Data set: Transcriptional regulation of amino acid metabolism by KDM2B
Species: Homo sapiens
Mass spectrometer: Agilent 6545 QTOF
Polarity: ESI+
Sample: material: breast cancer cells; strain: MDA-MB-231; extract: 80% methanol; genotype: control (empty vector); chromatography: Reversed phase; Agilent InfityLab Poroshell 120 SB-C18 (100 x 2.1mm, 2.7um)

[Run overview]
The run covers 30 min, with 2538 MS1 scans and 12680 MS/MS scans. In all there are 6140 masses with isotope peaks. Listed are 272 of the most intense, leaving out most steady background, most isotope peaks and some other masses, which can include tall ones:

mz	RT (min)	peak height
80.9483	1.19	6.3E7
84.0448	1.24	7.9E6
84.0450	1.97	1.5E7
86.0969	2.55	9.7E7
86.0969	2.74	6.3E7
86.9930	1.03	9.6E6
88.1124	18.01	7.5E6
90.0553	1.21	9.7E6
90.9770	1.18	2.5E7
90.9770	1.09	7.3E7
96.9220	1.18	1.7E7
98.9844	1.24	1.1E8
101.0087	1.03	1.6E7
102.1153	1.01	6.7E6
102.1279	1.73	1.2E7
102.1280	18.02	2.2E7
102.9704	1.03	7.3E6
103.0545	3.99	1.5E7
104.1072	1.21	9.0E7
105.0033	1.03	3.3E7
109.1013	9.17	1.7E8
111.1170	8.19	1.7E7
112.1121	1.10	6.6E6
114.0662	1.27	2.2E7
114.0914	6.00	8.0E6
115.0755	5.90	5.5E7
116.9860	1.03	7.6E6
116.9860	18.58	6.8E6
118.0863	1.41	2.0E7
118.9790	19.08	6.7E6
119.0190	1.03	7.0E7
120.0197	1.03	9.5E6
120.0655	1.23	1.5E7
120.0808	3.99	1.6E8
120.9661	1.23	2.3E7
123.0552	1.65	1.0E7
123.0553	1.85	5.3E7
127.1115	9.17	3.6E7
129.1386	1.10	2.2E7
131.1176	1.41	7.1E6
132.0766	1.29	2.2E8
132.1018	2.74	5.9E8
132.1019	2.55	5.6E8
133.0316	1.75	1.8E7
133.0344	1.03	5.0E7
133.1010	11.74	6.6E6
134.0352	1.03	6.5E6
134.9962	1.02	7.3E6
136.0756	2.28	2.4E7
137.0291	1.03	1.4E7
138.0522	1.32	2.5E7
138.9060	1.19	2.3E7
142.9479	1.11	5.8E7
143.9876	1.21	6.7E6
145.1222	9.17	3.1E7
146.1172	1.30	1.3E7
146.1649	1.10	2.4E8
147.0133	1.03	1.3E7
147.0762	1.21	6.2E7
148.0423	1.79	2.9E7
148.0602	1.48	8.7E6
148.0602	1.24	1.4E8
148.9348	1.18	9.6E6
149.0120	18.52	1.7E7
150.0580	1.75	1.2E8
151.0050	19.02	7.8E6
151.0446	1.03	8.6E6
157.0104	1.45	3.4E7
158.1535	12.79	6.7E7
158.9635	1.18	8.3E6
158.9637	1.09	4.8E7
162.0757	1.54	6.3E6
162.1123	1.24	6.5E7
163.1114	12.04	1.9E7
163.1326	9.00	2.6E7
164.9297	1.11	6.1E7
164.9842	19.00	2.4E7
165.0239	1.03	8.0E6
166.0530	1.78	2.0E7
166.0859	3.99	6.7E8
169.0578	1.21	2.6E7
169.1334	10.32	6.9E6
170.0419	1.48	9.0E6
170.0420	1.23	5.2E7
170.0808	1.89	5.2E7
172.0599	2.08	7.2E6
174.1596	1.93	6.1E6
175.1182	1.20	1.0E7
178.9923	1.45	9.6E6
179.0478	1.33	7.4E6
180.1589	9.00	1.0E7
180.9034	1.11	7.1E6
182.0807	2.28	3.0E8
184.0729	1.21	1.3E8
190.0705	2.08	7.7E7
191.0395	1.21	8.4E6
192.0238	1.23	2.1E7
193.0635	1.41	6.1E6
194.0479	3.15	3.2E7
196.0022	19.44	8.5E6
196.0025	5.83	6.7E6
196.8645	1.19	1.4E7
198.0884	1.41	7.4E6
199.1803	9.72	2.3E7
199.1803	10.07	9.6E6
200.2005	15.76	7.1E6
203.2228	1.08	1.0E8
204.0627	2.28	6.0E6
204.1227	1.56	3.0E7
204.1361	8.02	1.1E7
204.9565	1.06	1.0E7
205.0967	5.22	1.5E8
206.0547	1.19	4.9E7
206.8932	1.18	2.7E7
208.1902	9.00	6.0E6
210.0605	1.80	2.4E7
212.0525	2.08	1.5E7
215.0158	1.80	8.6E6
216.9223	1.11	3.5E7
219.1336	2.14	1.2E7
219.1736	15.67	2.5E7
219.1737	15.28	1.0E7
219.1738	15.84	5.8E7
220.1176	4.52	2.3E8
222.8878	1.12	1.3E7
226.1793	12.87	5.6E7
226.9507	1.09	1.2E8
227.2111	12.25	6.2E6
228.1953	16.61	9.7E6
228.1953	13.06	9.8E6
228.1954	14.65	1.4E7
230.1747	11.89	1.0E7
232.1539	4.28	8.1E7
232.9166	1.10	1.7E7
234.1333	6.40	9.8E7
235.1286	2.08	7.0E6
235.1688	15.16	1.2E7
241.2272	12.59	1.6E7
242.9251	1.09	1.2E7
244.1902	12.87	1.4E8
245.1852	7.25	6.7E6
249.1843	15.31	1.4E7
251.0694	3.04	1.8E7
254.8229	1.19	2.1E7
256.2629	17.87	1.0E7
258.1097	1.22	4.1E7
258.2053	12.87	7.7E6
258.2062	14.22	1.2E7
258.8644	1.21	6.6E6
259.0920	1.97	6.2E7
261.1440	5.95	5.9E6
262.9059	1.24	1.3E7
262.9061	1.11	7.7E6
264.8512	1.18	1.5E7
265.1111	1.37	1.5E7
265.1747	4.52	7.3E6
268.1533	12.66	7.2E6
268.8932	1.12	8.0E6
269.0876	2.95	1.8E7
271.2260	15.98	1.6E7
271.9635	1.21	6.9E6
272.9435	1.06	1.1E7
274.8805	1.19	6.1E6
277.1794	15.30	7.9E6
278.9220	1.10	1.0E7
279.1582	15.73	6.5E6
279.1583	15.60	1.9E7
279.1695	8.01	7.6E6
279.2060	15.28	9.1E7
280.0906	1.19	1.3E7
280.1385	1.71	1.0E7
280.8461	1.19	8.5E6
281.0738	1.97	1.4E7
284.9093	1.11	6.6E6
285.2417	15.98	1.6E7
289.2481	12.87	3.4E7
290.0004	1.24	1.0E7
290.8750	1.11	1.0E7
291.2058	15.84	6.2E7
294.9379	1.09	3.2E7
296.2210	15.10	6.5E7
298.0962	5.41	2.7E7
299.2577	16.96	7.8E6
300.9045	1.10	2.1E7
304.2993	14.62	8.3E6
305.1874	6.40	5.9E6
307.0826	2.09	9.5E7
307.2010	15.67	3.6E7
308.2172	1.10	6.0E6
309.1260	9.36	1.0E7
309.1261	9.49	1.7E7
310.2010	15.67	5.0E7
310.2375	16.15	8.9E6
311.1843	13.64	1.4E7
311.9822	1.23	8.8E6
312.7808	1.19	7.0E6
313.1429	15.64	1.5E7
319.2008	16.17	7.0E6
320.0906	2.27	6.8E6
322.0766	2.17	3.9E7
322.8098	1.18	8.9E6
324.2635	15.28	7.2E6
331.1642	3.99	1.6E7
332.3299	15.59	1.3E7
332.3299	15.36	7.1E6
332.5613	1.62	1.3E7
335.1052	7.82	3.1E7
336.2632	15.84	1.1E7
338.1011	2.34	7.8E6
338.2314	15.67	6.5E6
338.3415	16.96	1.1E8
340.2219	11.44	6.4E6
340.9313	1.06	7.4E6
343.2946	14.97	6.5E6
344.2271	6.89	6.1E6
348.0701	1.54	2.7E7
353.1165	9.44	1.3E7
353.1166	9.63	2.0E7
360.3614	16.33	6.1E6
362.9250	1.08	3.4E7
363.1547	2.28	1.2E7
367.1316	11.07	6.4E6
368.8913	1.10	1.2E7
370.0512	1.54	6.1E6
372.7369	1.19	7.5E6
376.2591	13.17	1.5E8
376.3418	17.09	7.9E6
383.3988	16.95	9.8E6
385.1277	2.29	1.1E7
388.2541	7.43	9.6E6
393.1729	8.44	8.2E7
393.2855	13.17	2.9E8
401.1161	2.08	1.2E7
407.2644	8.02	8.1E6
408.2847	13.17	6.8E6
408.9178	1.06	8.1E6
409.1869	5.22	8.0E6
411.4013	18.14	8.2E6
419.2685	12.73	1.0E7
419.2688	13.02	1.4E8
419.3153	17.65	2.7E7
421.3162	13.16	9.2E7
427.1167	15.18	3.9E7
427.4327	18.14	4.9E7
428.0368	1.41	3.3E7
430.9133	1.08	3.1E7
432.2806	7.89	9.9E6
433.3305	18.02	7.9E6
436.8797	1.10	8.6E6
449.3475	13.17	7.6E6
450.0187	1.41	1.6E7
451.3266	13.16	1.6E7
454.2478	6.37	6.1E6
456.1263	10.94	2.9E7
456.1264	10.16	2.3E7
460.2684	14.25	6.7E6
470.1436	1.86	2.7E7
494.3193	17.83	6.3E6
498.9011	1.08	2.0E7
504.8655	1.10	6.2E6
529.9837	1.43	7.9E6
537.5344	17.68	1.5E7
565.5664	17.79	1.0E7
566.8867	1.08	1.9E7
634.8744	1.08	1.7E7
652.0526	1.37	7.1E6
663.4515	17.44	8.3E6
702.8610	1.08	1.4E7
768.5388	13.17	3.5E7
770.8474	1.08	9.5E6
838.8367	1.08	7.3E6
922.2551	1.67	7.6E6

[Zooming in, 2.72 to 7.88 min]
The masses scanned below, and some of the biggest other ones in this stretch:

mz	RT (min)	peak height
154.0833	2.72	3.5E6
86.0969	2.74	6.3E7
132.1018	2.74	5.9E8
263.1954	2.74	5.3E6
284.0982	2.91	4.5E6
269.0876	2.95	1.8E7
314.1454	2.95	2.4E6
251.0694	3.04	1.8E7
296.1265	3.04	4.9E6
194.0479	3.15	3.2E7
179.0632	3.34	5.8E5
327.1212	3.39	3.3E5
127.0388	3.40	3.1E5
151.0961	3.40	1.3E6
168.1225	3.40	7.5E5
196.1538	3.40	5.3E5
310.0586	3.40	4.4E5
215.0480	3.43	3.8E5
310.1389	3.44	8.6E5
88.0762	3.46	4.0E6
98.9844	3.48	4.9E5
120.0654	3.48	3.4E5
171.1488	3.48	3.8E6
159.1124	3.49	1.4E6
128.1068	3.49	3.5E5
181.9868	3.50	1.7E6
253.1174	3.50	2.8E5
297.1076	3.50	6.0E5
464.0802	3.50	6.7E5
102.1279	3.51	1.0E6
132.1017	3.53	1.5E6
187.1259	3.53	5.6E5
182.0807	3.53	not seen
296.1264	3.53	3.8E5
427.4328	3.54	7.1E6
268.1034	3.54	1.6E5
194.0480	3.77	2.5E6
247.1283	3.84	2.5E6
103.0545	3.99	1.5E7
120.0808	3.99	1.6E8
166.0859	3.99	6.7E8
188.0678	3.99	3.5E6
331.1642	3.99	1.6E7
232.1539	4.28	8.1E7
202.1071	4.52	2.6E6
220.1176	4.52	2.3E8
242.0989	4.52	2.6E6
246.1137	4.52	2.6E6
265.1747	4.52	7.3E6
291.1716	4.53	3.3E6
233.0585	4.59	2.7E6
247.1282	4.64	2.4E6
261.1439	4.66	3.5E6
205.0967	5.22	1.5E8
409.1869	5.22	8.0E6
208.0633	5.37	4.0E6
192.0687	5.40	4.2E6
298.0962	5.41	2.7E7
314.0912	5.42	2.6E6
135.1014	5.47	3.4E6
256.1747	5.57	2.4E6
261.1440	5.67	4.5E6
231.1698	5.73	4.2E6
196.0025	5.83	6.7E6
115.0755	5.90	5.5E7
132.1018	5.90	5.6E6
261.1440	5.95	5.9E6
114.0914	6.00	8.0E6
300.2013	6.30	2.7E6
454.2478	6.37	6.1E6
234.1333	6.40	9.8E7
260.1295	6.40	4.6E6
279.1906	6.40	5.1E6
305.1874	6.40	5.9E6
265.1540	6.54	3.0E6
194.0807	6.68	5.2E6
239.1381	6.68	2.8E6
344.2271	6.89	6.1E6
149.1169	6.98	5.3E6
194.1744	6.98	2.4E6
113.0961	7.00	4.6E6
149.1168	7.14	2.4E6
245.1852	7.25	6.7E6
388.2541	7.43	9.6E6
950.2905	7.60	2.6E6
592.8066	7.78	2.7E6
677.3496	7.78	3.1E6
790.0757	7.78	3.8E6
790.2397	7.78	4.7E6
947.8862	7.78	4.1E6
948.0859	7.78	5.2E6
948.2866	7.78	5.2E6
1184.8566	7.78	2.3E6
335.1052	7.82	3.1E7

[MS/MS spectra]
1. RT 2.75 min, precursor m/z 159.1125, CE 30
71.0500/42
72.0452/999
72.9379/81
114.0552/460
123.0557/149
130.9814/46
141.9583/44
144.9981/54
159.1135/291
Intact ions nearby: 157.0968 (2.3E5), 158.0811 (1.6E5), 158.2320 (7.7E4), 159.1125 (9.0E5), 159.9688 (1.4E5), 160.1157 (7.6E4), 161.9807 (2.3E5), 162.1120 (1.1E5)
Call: Assigned ions: 114.0552 C5H8NO2+, 72.0452 C3H6NO+, 71.0500 C4H7O+. Composition C7H15N2O2+; not identified further. May be an in-source fragment.

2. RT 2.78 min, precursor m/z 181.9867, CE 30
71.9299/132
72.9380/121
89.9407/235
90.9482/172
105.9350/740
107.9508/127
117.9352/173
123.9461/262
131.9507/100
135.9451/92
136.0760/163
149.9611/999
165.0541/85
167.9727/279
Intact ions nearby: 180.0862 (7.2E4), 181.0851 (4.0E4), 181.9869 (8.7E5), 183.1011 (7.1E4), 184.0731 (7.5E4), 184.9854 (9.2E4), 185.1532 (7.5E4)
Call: Likely inorganic or metal-containing ion.

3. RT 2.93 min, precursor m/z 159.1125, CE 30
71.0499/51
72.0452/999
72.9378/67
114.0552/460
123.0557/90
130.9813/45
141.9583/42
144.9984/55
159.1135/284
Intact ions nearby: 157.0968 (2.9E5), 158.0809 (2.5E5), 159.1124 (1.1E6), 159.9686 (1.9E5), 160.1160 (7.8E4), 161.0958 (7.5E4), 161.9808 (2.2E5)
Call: Peaks explained: 114.0552 C5H8NO2+, 72.0452 C3H6NO+. [M+H]+ of C7H14N2O2; a weak lead is N,N-dimethylmorpholine-4-carboxamide, CN(C)C(=O)N1CCOCC1 or something close to it.
Ranked candidates for C7H14N2O2 [M+H]+:
  N,N-dimethylmorpholine-4-carboxamide, CN(C)C(=O)N1CCOCC1 0.40
  other 0.60

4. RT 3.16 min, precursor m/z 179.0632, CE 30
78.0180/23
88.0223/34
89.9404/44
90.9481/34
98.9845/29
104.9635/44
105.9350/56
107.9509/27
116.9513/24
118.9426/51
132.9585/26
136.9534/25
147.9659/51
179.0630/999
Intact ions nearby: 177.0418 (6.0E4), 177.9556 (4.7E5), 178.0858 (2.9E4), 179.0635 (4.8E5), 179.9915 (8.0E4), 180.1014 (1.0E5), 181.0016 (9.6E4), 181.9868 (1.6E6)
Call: Likely inorganic or metal-containing ion.

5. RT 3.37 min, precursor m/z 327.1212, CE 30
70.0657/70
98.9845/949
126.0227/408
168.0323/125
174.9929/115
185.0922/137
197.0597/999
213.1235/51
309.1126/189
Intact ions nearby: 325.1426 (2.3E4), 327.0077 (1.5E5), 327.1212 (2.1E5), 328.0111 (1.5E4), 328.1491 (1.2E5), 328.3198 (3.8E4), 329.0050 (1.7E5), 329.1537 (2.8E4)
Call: Fragments: 197.0597 C5H13N2O4S+, 126.0227 C2H8NO3S+. [M+H]+ of C11H22N2O7S, probably CC(C)(CO)C(O)C(=O)NCCC(=O)NCCS(=O)(=O)O.
Ranked candidates for C11H22N2O7S [M+H]+:
  CC(C)(CO)C(O)C(=O)NCCC(=O)NCCS(=O)(=O)O 0.75
  other 0.25

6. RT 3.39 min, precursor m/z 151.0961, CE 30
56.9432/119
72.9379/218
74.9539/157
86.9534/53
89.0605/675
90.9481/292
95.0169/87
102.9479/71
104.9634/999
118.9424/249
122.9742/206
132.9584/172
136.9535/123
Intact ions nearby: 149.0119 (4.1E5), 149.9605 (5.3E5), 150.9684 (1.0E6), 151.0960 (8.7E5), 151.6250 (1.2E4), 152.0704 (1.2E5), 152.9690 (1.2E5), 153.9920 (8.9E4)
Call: Likely inorganic or metal-containing ion. The spectrum may be mixed.

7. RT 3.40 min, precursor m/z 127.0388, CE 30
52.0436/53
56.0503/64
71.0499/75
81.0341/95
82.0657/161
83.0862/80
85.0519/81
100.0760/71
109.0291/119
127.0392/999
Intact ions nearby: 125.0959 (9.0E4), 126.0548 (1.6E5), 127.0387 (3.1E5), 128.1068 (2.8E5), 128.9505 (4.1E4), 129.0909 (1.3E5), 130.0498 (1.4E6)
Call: Fragments: 109.0291 C6H5O2+, 81.0341 C5H5O+, 71.0499 C4H7O+. Tentative composition C6H7O3+.

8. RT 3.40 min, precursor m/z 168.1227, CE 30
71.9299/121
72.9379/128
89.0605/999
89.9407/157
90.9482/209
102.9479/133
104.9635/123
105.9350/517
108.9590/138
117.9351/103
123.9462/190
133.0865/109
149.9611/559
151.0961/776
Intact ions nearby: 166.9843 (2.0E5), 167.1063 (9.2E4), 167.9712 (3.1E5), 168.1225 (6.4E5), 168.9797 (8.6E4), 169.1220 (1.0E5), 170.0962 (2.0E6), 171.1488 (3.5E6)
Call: Fragment formulas: 151.0961 C6H15O4+, 133.0865 C6H13O3+, 89.0605 C4H9O2+. Tentatively Triethylene glycol, OCCOCCOCCO (C6H14O4, [M+NH4]+). Some main peaks are unassigned, so the spectrum may be mixed.

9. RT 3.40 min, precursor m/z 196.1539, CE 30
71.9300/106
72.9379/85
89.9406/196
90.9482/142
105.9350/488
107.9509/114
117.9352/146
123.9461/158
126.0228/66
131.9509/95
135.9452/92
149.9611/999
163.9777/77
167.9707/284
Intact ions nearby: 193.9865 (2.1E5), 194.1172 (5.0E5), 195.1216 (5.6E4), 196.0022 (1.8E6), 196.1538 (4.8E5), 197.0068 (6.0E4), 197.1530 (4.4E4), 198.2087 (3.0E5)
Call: Likely inorganic or metal-containing ion. The spectrum may be mixed.

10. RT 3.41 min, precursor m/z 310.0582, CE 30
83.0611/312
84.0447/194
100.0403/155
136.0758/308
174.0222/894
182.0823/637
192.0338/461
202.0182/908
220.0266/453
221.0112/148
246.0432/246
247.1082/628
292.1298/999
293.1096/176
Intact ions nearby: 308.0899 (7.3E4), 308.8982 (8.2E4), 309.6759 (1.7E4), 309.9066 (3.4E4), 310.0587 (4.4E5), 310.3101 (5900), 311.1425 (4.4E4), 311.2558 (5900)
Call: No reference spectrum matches. No confident formula. Losses from the precursor: CH2O2 + H2O to 246.0432. Low-mass fragments fit 136.0758 C8H10NO+, 84.0447 C4H6NO+, 83.0611 C4H7N2+. Often a marker: 136.0758 (tyrosine immonium), 84.0447 (glutamate or glutamine fragment); isomers are possible.

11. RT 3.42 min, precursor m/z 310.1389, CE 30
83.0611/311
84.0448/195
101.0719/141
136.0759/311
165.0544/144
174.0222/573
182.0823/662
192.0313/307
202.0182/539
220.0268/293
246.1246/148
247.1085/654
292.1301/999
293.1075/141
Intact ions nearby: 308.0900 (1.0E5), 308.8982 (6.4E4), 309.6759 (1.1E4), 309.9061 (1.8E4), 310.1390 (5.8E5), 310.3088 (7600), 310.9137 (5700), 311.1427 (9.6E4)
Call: Fragments: 292.1301 C14H18N3O4+, 247.1085 C13H15N2O3+, 182.0823 C9H12NO3+, 136.0759 C8H10NO+, 84.0448 C4H6NO+, 83.0611 C4H7N2+. Likely formula C14H19N3O5 ([M+H]+, ion C14H20N3O5+).
Ranked candidates for C14H19N3O5 [M+H]+:
  Gln-Tyr, NC(=O)CCC(N)C(=O)NC(Cc1ccc(O)cc1)C(=O)O 0.49
  other 0.51

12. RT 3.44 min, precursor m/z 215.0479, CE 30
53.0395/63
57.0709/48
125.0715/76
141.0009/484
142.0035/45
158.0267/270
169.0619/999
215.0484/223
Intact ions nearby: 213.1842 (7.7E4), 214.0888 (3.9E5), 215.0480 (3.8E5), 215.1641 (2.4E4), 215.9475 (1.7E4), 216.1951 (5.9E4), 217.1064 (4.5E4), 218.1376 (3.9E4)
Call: Fragment formulas: 169.0619 C7H9N2O3+, 158.0267 C6H8NO2S+, 141.0009 C6H5O2S+. Likely formula C8H10N2O3S ([M+H]+, ion C8H11N2O3S+).
Ranked candidates for C8H10N2O3S [M+H]+:
  1-(benzenesulfonyl)-3-methylurea, CNC(=O)NS(=O)(=O)c1ccccc1 0.53
  other 0.47

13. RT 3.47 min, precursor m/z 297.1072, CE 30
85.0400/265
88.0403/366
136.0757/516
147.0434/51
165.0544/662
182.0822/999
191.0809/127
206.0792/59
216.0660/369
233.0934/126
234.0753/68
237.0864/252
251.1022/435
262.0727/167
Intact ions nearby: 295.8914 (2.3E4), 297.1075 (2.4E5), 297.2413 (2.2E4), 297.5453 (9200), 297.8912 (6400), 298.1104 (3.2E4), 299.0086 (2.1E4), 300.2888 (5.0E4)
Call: Fragments: 182.0822 C9H12NO3+, 165.0544 C9H9O3+, 136.0757 C8H10NO+. [M+H]+ of C13H16N2O6; probably Aspartyltyrosine, NC(CC(=O)O)C(=O)NC(Cc1ccc(O)cc1)C(=O)O or a near isomer.

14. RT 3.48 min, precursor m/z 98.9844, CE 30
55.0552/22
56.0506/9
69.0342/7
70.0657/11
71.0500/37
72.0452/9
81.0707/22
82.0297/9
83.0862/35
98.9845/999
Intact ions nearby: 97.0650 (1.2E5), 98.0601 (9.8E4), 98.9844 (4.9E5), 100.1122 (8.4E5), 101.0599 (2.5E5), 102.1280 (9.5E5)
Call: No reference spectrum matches. No confident formula.

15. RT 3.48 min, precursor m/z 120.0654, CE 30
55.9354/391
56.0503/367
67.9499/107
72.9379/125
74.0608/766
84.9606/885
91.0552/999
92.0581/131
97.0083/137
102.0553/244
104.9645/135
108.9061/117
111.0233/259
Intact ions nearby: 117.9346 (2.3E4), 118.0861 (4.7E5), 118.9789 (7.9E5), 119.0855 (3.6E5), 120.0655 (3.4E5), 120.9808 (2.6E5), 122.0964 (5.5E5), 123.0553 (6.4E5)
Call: Fragment formulas: 74.0608 C3H8NO+, 56.0503 C3H6N+. [M+H]+ of C4H9NO3, probably threonine, CC(O)C(N)C(=O)O. Some main peaks are unassigned, so the spectrum may be mixed.

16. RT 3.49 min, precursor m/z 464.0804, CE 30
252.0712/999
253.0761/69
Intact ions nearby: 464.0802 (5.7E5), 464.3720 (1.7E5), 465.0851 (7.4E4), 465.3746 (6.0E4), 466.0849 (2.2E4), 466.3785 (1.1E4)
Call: Level 2: 2-[[9-[(2S,3S,4R,5R)-3,4-dihydroxy-5-(phosphonooxymethyl)oxolan-2-yl]purin-6-yl]amino]butanedioic acid | C14H18N5O11P | [M+H]+ | O=C(O)CC(Nc1ncnc2c1ncn2C1OC(COP(=O)(O)O)C(O)C1O)C(=O)O Regioisomers cannot be ruled out by MS2.

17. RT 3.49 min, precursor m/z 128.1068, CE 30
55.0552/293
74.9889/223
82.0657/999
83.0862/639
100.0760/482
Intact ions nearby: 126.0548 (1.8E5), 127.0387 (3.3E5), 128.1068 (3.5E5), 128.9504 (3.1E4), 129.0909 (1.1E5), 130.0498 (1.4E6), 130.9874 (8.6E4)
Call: Likely formula C7H13NO ([M+H]+, ion C7H14NO+).
Ranked candidates for C7H13NO [M+H]+:
  N-Cyclohexylformamide, O=CNC1CCCCC1 0.11
  other 0.89

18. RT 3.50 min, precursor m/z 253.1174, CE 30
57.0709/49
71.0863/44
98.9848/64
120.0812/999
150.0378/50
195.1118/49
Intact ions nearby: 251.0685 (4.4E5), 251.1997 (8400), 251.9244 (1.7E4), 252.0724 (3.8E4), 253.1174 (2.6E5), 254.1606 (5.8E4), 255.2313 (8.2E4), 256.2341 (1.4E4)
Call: [M+H]+ of C12H16N2O4; a weak lead is H-Phe-Ser-OH, NC(Cc1ccccc1)C(=O)NC(CO)C(=O)O or something close to it. This scan alone may not settle the call.

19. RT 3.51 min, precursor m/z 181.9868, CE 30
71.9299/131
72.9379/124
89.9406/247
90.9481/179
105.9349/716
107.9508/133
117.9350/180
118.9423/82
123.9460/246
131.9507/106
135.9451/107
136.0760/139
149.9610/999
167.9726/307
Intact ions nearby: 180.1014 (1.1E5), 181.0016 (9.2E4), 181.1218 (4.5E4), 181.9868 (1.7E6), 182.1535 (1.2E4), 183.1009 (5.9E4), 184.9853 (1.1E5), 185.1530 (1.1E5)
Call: Likely inorganic or metal-containing ion.

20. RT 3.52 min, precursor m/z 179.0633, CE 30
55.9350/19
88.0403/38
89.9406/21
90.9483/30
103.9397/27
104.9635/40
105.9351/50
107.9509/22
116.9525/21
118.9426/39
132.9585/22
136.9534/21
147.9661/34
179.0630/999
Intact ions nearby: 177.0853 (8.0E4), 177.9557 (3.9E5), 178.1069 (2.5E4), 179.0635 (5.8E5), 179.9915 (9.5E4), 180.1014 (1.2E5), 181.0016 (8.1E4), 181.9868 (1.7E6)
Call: Likely inorganic or metal-containing ion.

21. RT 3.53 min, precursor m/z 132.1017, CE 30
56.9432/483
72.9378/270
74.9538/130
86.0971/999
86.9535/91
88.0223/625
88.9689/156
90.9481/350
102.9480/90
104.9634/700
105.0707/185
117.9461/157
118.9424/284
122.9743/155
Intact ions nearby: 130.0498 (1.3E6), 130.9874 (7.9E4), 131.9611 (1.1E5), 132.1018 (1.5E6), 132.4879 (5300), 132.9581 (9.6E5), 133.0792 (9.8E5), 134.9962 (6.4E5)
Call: Composition C6H14NO2+; not identified further. Some main peaks are unassigned, so the spectrum may be mixed.

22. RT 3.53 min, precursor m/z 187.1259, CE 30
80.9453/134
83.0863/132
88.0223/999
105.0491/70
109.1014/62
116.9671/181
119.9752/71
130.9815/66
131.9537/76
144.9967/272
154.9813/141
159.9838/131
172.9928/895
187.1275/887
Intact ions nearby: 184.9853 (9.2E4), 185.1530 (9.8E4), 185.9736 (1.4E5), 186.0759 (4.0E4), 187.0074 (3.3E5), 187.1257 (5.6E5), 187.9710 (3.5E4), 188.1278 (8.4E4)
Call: Peaks explained: 88.0223 C3H6NS+, 83.0863 C6H11+. Likely formula C9H18N2S ([M+H]+, ion C9H19N2S+).

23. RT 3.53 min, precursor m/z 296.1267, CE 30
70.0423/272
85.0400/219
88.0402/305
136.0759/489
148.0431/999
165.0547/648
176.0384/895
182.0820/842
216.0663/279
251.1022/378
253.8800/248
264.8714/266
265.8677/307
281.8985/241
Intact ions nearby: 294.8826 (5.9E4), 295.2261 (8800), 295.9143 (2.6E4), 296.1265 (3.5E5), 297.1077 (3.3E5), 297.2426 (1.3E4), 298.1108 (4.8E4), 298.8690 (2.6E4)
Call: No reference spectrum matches. Ranked ion formulas (unconfirmed): C10H22N3O5S+, score 0.19. Low-mass fragments fit 136.0759 C8H10NO+, 85.0400 C3H5N2O+. Often a marker: 136.0759 (tyrosine immonium); isomers are possible.

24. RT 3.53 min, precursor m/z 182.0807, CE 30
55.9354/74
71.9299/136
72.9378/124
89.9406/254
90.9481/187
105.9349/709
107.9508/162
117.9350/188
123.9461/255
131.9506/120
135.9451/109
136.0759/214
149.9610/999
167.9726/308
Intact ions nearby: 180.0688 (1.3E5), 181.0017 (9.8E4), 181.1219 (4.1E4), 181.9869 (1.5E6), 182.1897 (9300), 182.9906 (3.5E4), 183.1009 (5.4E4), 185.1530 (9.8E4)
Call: Likely formula C9H11NO3 ([M+H]+, ion C9H12NO3+). Some main peaks are unassigned, so the spectrum may be mixed.

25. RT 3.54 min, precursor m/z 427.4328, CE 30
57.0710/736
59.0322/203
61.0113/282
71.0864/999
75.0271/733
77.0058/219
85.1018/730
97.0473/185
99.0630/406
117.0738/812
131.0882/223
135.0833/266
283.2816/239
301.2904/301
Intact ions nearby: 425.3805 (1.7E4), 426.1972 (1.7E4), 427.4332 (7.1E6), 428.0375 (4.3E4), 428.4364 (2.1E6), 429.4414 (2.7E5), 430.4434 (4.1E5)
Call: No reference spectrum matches. No confident formula. Low-mass fragments fit 85.1018 C6H13+.

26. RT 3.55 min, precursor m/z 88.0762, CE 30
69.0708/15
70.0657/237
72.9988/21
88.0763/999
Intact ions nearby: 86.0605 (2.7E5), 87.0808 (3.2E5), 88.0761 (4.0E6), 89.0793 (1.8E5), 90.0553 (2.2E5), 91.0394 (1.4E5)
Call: Composition C4H10NO+; not identified further.
Ranked candidates:
  Diethanolamine, OCCNCCO as [M+H-H2O]+ 0.28
  1,2-dimethylaziridin-2-ol, CN1CC1(C)O as [M+H]+ 0.05
  2-(1-Aziridinyl)ethanol, OCCN1CC1 as [M+H]+ 0.04
  other 0.63

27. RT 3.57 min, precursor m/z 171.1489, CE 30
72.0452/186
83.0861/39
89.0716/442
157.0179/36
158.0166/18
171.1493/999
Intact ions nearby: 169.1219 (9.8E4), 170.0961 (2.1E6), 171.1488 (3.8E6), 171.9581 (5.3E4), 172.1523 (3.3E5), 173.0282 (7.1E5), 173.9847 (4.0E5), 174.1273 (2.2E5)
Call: Tentatively 3-Cyclohexyl-1,1-dimethylurea, CN(C)C(=O)NC1CCCCC1 (C9H18N2O, [M+H]+).
Ranked candidates for C9H18N2O [M+H]+:
  3-Cyclohexyl-1,1-dimethylurea, CN(C)C(=O)NC1CCCCC1 0.65
  other 0.35

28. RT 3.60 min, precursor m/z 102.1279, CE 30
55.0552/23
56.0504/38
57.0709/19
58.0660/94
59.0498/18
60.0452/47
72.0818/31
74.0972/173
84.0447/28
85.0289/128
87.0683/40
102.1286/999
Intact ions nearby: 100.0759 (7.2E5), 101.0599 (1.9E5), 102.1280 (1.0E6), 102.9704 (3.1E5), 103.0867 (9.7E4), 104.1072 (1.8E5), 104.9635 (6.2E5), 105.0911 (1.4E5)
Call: Assigned product ions: 74.0972 C4H12N+, 72.0818 C4H10N+, 58.0660 C3H8N+, 57.0709 C4H9+, 55.0552 C4H7+. Likely formula C6H15N ([M+H]+, ion C6H16N+).
Ranked candidates for C6H15N [M+H]+:
  Triethylamine, CCN(CC)CC 0.52
  hexylamine, CCCCCCN 0.05
  other 0.43

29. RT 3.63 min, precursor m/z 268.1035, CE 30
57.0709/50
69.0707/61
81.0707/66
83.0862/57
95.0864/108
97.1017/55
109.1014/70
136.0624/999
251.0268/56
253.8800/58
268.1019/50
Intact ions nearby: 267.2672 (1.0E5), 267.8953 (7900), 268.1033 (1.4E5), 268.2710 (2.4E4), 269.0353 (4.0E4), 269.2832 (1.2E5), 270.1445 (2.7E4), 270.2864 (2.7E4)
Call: Fragment formulas: 136.0624 C5H6N5+, 95.0864 C7H11+, 81.0707 C6H9+. [M+H]+ of C10H13N5O4; probably Adenosine, Nc1ncnc2c1ncn2C1OC(CO)C(O)C1O or a near isomer. Class: Purine nucleosides.
Ranked candidates for C10H13N5O4 [M+H]+:
  Adenosine, Nc1ncnc2c1ncn2C1OC(CO)C(O)C1O 0.40
  other 0.60

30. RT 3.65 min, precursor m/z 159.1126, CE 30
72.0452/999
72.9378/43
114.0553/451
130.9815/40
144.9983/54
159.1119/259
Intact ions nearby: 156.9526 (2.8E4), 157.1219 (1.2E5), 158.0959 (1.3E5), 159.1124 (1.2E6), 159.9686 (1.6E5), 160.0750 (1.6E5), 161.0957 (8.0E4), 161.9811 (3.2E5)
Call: Fragments: 114.0553 C5H8NO2+, 72.0452 C3H6NO+. [M+H]+ of C7H14N2O2; a weak lead is N,N-dimethylmorpholine-4-carboxamide, CN(C)C(=O)N1CCOCC1 or something close to it.
Ranked candidates for C7H14N2O2 [M+H]+:
  N,N-dimethylmorpholine-4-carboxamide, CN(C)C(=O)N1CCOCC1 0.40
  other 0.60

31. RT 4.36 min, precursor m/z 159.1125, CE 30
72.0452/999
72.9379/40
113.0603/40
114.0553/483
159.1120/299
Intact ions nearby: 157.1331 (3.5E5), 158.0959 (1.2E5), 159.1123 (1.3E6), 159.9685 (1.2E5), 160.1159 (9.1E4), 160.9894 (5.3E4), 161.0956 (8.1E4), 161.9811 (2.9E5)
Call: Peaks explained: 114.0553 C5H8NO2+, 113.0603 C6H9O2+, 72.0452 C3H6NO+. [M+H]+ of C7H14N2O2; a weak lead is N,N-dimethylmorpholine-4-carboxamide, CN(C)C(=O)N1CCOCC1 or something close to it.
Ranked candidates for C7H14N2O2 [M+H]+:
  N,N-dimethylmorpholine-4-carboxamide, CN(C)C(=O)N1CCOCC1 0.40
  other 0.60

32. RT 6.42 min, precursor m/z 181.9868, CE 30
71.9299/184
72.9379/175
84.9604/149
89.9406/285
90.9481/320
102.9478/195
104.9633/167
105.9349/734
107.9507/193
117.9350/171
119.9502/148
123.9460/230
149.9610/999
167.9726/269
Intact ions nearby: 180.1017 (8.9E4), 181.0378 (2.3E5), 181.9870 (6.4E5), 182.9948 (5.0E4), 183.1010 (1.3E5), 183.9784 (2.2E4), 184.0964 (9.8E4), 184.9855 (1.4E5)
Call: Likely inorganic or metal-containing ion.

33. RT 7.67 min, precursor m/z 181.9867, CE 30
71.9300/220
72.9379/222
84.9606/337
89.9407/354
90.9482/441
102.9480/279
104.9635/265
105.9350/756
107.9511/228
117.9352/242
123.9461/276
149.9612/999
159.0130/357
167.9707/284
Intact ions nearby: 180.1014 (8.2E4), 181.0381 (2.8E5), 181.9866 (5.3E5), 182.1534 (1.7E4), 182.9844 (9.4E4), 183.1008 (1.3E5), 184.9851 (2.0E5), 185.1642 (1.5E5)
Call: Likely inorganic or metal-containing ion.

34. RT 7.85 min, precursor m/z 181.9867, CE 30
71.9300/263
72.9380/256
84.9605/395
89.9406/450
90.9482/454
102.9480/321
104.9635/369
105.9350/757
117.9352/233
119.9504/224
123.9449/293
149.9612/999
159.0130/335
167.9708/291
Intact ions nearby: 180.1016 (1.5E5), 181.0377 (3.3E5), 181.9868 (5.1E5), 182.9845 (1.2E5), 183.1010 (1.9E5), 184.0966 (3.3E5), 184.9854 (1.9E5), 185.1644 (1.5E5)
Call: Likely inorganic or metal-containing ion.

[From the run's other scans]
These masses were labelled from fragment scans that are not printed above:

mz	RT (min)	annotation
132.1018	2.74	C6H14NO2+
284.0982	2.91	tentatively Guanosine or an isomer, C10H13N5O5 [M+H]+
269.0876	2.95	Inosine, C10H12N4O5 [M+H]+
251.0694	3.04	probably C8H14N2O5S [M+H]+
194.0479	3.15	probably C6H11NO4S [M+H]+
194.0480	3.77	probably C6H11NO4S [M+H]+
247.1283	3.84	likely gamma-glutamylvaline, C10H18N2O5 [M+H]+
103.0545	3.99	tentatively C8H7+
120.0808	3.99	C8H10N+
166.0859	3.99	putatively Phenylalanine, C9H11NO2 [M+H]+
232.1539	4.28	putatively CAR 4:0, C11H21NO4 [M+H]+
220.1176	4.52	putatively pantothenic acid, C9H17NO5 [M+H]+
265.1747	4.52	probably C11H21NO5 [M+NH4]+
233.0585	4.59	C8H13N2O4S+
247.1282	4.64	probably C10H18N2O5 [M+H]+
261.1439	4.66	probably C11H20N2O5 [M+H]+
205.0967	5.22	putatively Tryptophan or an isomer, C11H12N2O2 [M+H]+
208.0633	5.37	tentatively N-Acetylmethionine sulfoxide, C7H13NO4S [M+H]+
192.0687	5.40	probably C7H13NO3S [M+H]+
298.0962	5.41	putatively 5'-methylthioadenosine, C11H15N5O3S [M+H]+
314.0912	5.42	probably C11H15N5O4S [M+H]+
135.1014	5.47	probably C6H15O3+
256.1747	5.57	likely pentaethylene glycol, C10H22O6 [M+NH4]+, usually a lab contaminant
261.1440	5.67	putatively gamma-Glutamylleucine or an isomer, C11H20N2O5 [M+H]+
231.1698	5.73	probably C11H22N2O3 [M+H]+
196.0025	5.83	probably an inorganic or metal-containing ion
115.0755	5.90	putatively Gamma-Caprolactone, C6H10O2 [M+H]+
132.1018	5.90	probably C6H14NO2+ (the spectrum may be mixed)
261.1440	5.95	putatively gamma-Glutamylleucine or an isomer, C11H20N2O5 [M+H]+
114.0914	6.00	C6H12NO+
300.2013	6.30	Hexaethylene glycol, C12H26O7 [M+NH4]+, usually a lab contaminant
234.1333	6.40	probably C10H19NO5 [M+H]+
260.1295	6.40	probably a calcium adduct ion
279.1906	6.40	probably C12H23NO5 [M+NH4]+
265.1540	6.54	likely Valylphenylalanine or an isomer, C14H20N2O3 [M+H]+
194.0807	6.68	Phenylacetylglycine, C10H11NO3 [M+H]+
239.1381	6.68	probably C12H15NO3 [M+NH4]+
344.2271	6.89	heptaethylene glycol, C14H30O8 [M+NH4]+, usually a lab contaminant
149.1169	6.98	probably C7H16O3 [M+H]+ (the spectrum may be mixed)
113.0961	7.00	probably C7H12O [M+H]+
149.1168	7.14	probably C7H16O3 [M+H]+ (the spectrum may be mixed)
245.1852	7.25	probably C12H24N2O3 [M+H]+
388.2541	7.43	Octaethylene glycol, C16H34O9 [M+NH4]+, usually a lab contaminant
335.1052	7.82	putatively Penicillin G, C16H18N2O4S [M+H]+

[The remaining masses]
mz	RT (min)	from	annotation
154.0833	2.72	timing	probably [M+Na]+ of the molecule that gives 132.1018 (C6H13NO2)
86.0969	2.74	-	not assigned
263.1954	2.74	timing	probably [2M+H]+ of the molecule that gives 132.1018 (C6H13NO2)
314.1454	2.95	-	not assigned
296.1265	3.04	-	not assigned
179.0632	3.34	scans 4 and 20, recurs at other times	probably an inorganic or metal-containing ion (perhaps background, or a peak's tail)
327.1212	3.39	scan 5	likely CC(C)(CO)C(O)C(=O)NCCC(=O)NCCS(=O)(=O)O, C11H22N2O7S [M+H]+
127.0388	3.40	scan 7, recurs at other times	tentatively C6H7O3+ (perhaps background, or a peak's tail)
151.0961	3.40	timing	probably [M+H]+ of the molecule that gives 168.1225 (tentatively Triethylene glycol), usually a lab contaminant
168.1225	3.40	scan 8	tentatively Triethylene glycol, C6H14O4 [M+NH4]+ (the spectrum may be mixed), usually a lab contaminant
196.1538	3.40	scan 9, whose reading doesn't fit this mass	not assigned
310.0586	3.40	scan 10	not assigned
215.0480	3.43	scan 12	probably C8H10N2O3S [M+H]+
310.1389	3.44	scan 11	probably C14H19N3O5 [M+H]+
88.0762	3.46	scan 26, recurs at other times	C4H10NO+ (perhaps background, or a peak's tail)
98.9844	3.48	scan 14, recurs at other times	not assigned (perhaps background, or a peak's tail)
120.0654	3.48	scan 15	likely threonine, C4H9NO3 [M+H]+ (the spectrum may be mixed)
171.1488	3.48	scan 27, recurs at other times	tentatively 3-Cyclohexyl-1,1-dimethylurea, C9H18N2O [M+H]+ (perhaps background, or a peak's tail)
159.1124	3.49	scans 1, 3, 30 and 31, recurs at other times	tentatively N,N-dimethylmorpholine-4-carboxamide or an isomer, C7H14N2O2 [M+H]+ (perhaps background, or a peak's tail)
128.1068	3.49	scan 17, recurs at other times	probably C7H13NO [M+H]+ (perhaps background, or a peak's tail)
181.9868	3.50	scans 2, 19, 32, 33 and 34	probably an inorganic or metal-containing ion
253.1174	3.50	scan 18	tentatively H-Phe-Ser-OH or an isomer, C12H16N2O4 [M+H]+
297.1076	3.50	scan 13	likely Aspartyltyrosine or an isomer, C13H16N2O6 [M+H]+
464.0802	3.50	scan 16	putatively 2-[[9-[(2S,3S,4R,5R)-3,4-dihydroxy-5-(phosphonooxymethyl)oxolan-2-yl]purin-6-yl]amino]butanedioic acid, C14H18N5O11P [M+H]+
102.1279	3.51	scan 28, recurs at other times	probably C6H15N [M+H]+ (perhaps background, or a peak's tail)
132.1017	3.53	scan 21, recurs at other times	probably C6H14NO2+ (the spectrum may be mixed) (perhaps background, or a peak's tail)
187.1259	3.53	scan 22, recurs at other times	probably C9H18N2S [M+H]+ (perhaps background, or a peak's tail)
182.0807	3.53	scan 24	probably C9H11NO3 [M+H]+ (the spectrum may be mixed) (not in the survey scan, so doubtful)
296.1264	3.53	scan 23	not assigned
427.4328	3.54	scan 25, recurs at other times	not assigned (perhaps background, or a peak's tail)
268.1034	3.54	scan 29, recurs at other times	likely Adenosine or an isomer, C10H13N5O4 [M+H]+ (perhaps background, or a peak's tail)
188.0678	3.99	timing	probably [M+Na]+ of the molecule that gives 166.0859 (putatively Phenylalanine)
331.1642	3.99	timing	probably [2M+H]+ of the molecule that gives 166.0859 (putatively Phenylalanine)
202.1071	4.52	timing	probably [M+H-H2O]+ of the molecule that gives 220.1176 (putatively pantothenic acid)
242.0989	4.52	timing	probably [M+Na]+ of the molecule that gives 220.1176 (putatively pantothenic acid)
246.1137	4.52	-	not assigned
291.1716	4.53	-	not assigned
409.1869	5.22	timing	probably [2M+H]+ of the molecule that gives 205.0967 (putatively Tryptophan or an isomer)
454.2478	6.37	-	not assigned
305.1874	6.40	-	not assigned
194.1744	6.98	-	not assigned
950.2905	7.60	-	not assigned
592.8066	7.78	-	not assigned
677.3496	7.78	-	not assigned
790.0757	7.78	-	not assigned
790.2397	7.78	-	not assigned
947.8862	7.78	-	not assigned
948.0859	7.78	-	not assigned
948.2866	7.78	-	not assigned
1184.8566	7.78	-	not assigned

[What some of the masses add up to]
- At 2.74 min, 3 masses probably come from one molecule, C6H13NO2: 132.1018 [M+H]+, 154.0833 [M+Na]+ and 263.1954 [2M+H]+.
- At 3.40 min, 2 masses probably come from one molecule, tentatively Triethylene glycol (C6H14O4), usually a lab contaminant: 168.1225 [M+NH4]+ and 151.0961 [M+H]+.
- At 3.99 min, 3 masses probably come from one molecule, putatively Phenylalanine (C9H11NO2): 166.0859 [M+H]+, 188.0678 [M+Na]+ and 331.1642 [2M+H]+.
- At 4.52 min, 3 masses probably come from one molecule, putatively pantothenic acid (C9H17NO5): 220.1176 [M+H]+, 242.0989 [M+Na]+ and 202.1071 [M+H-H2O]+.
- At 5.22 min, 2 masses probably come from one molecule, putatively Tryptophan or an isomer (C11H12N2O2): 205.0967 [M+H]+ and 409.1869 [2M+H]+.